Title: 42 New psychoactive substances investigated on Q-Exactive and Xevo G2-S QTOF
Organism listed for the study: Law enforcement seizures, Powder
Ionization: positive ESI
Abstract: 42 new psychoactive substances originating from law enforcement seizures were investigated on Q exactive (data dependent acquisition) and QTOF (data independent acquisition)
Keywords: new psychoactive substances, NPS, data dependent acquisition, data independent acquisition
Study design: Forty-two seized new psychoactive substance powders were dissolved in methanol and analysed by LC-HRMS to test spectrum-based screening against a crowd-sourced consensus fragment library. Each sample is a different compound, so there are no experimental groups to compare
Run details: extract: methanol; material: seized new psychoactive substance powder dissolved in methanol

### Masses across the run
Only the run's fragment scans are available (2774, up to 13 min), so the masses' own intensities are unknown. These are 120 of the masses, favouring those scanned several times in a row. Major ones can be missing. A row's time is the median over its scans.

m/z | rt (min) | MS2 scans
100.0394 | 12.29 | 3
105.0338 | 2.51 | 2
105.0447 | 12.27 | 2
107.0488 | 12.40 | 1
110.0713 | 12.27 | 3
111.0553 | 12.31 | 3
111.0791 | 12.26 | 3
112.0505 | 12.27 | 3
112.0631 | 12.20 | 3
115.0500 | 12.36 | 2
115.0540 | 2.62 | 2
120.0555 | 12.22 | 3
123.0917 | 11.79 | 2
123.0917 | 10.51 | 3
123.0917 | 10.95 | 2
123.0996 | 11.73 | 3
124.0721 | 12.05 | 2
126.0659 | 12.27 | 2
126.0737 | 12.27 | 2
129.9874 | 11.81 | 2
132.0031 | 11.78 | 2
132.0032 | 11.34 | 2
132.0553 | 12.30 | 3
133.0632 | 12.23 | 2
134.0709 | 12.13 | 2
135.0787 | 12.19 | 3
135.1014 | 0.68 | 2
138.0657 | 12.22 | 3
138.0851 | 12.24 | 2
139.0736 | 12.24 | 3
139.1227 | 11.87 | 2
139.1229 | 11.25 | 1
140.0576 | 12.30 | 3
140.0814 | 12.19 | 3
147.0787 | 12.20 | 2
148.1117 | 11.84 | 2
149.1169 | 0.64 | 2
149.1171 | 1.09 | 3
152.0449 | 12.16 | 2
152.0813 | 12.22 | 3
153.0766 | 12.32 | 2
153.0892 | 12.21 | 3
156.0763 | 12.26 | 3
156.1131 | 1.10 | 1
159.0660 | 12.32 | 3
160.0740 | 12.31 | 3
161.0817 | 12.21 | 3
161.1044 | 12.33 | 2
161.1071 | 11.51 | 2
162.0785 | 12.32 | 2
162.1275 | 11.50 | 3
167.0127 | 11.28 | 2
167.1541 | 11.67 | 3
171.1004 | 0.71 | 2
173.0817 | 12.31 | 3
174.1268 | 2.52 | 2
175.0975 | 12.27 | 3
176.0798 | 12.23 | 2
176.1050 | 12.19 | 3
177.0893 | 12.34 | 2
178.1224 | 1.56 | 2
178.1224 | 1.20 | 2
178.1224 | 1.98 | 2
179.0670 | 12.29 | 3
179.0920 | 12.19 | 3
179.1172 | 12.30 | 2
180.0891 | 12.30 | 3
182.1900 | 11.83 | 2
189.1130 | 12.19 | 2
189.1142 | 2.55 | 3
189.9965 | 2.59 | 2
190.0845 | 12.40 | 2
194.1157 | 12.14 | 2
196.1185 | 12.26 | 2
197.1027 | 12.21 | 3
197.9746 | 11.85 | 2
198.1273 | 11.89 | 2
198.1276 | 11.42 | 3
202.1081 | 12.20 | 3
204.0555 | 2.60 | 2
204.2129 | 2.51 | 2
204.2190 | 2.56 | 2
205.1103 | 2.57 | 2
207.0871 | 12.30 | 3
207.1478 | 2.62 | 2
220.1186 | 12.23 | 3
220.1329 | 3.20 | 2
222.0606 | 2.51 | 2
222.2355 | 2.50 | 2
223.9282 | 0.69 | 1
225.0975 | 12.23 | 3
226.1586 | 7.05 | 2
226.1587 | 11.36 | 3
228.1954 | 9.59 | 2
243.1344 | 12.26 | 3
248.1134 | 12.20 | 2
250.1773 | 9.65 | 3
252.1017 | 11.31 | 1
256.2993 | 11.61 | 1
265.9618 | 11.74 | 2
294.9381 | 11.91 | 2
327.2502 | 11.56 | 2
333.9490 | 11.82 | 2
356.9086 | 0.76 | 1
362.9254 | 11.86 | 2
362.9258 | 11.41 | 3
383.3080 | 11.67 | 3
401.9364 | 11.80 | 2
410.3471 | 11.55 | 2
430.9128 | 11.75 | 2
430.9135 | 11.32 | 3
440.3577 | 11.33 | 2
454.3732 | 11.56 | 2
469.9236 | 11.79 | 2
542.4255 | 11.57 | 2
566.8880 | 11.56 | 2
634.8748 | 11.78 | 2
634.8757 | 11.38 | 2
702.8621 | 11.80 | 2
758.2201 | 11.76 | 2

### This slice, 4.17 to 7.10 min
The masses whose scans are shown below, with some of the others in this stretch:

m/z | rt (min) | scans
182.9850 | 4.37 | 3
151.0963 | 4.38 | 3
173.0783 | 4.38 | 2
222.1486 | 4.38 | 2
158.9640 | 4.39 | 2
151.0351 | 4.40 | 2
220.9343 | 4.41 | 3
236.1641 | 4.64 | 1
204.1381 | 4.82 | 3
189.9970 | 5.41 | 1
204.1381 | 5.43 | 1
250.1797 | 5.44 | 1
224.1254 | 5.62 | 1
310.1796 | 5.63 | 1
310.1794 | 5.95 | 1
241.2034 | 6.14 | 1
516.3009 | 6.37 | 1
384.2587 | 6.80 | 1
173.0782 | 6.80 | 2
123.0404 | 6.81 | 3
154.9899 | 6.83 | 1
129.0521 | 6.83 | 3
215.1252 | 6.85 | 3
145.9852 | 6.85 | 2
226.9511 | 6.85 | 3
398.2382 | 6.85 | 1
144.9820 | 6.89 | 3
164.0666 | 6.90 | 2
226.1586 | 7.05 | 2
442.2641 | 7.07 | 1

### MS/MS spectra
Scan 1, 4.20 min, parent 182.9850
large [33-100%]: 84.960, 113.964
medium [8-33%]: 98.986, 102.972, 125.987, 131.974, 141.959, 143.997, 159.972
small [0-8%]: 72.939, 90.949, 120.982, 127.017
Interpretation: Reads as inorganic or metal-containing ion. A better scan would help confirm this.

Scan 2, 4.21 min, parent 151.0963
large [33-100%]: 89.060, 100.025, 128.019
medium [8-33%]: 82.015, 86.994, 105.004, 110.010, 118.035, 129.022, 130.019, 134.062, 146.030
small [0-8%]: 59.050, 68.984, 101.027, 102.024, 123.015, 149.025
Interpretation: Ion formula C6H15O4+; adduct and structure open. Much of the strong signal is not assigned to this ion.

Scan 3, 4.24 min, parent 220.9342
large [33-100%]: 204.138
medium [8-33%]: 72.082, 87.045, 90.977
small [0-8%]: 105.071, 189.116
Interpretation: No annotation.

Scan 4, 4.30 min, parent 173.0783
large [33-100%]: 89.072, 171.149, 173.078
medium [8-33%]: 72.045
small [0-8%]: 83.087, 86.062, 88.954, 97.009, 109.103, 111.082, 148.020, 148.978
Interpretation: Tentative composition C6H14NaO4+. The call may need more than this one scan.

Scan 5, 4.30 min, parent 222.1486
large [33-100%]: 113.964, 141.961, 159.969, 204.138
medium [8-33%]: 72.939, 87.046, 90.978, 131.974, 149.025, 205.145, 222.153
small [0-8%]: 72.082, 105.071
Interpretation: Ion formula C13H20NO2+; adduct and structure open. A better scan would help confirm this. Much of the strong signal is not assigned to this ion.

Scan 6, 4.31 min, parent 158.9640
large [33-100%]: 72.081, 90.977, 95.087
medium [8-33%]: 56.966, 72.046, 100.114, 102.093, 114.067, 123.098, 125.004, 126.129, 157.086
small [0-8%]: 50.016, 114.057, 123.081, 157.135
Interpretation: No annotation.

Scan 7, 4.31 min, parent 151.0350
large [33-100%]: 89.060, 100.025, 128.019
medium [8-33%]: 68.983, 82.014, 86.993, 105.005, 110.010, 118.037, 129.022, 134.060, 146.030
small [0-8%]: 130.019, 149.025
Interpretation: Likely magnesium adduct ion: MgC5H7N2O2+.

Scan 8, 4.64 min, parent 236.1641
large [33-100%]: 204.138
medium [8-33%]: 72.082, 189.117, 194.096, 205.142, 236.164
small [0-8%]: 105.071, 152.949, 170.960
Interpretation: Ion C14H22NO2+, likely [M+H]+ of C14H21NO2; structure open.
Annotated peaks:
m/z 236.164 C14H22NO2+ precursor
m/z 204.138 C13H18NO+ loss of CH4O
m/z 105.071 C8H9+ loss of C6H13NO2
m/z 72.082 C4H10N+ loss of C10H12O2

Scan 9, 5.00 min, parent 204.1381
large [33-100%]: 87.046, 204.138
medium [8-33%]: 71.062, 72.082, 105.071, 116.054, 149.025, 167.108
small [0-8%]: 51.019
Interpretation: Tentative composition C13H18NO+. The call may need more than this one scan. Much of the strong signal is not assigned to this ion.

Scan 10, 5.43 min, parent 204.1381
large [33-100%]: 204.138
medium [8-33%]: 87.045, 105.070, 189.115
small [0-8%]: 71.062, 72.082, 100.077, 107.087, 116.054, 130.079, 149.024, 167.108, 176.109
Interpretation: Ion formula C13H18NO+; adduct and structure open.

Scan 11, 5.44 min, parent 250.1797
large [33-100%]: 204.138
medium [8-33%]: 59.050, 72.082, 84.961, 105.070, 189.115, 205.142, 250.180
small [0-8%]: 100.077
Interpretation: Candidate ion formulas, none certain: C15H24NO2+, score 0.79. Top candidate: [M+H]+ of C15H23NO2. Assuming C15H24NO2+: fragments: 204.138 C13H18NO+, 105.070 C8H9+, 100.077 C5H10NO+, 72.082 C4H10N+, 59.050 C3H7O+. Mass differences fit C2H6O to 204.138.

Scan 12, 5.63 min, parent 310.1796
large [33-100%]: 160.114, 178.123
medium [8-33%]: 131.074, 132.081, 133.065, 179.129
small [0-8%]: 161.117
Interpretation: Ion formula C20H24NO2+; adduct and structure open.
Annotated peaks:
m/z 178.123 C11H16NO+ loss of C9H8O
m/z 133.065 C9H9O+ loss of C11H15NO
m/z 132.081 C9H10N+ loss of C11H14O2

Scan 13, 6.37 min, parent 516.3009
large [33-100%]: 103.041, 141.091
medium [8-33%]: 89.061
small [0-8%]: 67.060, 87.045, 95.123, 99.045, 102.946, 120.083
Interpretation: Ion C22H46NO12+, likely [M+NH4]+ of C22H42O12; structure open.
Annotated peaks:
m/z 141.091 C8H13O2+
m/z 103.041 C4H7O3+
m/z 99.045 C5H7O2+
m/z 89.061 C4H9O2+
m/z 87.045 C4H7O2+

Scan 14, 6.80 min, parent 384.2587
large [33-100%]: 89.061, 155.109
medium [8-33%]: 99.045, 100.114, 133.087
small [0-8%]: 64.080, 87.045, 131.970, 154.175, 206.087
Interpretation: Tentative composition C17H38NO8+. The call may need more than this one scan.
Annotated peaks:
m/z 155.109 C9H15O2+
m/z 133.087 C6H13O3+
m/z 99.045 C5H7O2+
m/z 89.061 C4H9O2+
m/z 87.045 C4H7O2+

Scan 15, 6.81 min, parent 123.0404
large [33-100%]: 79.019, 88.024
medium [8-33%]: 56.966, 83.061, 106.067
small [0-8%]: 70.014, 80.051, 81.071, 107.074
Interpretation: No confident match or formula.

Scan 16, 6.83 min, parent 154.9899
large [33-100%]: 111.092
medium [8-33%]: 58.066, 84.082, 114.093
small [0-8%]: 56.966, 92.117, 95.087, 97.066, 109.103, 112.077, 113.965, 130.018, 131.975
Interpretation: Unassigned.

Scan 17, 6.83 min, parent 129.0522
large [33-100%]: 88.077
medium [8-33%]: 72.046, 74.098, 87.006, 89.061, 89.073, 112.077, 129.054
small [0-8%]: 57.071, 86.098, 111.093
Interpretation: Mass differences fit C3H6 to 87.006. Small ions: 89.061 C4H9O2+, 57.071 C4H9+. Commonly read as 89.061 (polyethylene glycol unit), though other structures fit.

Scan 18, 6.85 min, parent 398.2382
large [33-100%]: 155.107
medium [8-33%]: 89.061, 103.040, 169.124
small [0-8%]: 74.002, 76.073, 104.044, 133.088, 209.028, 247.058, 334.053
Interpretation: Candidate ion formulas, none certain: C17H36NO9+, score 0.30. Small ions: 169.124 C10H17O2+, 89.061 C4H9O2+.

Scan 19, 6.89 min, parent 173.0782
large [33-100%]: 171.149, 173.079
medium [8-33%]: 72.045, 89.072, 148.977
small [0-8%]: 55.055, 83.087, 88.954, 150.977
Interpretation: Tentative composition C6H14NaO4+. Another ion of the same compound would help confirm this.

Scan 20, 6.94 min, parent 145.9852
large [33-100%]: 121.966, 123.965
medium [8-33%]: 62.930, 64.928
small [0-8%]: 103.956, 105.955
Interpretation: Reads as inorganic or metal-containing ion.

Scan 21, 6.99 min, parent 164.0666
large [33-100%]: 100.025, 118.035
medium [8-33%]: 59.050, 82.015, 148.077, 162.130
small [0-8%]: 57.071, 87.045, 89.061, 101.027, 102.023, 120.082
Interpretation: Likely magnesium adduct ion: MgC6H10N3O+.

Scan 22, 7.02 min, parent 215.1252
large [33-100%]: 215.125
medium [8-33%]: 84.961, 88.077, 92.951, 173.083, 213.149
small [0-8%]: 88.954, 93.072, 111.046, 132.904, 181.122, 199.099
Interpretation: Unknown.

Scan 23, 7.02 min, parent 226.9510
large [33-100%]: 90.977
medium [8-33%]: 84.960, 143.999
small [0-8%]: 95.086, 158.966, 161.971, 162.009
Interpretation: Reads as salt cluster ion.

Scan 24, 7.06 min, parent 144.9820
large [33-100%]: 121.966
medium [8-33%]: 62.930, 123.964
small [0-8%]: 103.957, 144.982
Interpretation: Reads as inorganic or metal-containing ion.

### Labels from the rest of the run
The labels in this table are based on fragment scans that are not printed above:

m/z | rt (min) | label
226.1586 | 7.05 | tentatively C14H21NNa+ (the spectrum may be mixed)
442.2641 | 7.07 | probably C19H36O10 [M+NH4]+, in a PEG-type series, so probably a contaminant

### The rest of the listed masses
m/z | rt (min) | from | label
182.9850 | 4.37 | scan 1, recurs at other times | probably an inorganic or metal-containing ion (perhaps background, or a peak's tail)
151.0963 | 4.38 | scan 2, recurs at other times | probably C6H15O4+ (the spectrum may be mixed) (perhaps background, or a peak's tail)
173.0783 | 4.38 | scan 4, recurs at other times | tentatively C6H14NaO4+ (perhaps background, or a peak's tail)
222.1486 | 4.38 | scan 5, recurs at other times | probably C13H20NO2+ (the spectrum may be mixed) (perhaps background, or a peak's tail)
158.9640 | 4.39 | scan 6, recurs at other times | unassigned (perhaps background, or a peak's tail)
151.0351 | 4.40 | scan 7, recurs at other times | probably a magnesium adduct ion (perhaps background, or a peak's tail)
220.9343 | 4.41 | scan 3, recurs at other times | unassigned (perhaps background, or a peak's tail)
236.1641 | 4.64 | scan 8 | probably C14H21NO2 [M+H]+
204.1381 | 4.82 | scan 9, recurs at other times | tentatively C13H18NO+ (the spectrum may be mixed) (perhaps background, or a peak's tail)
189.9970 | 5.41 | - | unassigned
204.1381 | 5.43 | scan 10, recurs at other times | probably C13H18NO+ (perhaps background, or a peak's tail)
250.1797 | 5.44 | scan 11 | unassigned
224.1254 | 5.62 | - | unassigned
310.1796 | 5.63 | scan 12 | C20H24NO2+
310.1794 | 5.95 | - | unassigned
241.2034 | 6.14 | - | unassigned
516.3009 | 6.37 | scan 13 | probably C22H42O12 [M+NH4]+
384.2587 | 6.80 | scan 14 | tentatively C17H38NO8+
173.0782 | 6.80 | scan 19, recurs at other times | tentatively C6H14NaO4+ (perhaps background, or a peak's tail)
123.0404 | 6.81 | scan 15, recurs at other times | unassigned (perhaps background, or a peak's tail)
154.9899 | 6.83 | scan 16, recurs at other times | unassigned (perhaps background, or a peak's tail)
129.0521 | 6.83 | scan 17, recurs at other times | unassigned (perhaps background, or a peak's tail)
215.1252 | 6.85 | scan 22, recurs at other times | unassigned (perhaps background, or a peak's tail)
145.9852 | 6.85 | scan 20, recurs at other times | probably an inorganic or metal-containing ion (perhaps background, or a peak's tail)
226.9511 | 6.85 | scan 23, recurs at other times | probably a salt cluster ion (perhaps background, or a peak's tail)
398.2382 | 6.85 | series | likely an ethoxylated polymer, one of a series with steps of C2H4O
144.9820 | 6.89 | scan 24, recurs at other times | probably an inorganic or metal-containing ion (perhaps background, or a peak's tail)
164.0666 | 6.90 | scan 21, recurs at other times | probably a magnesium adduct ion (perhaps background, or a peak's tail)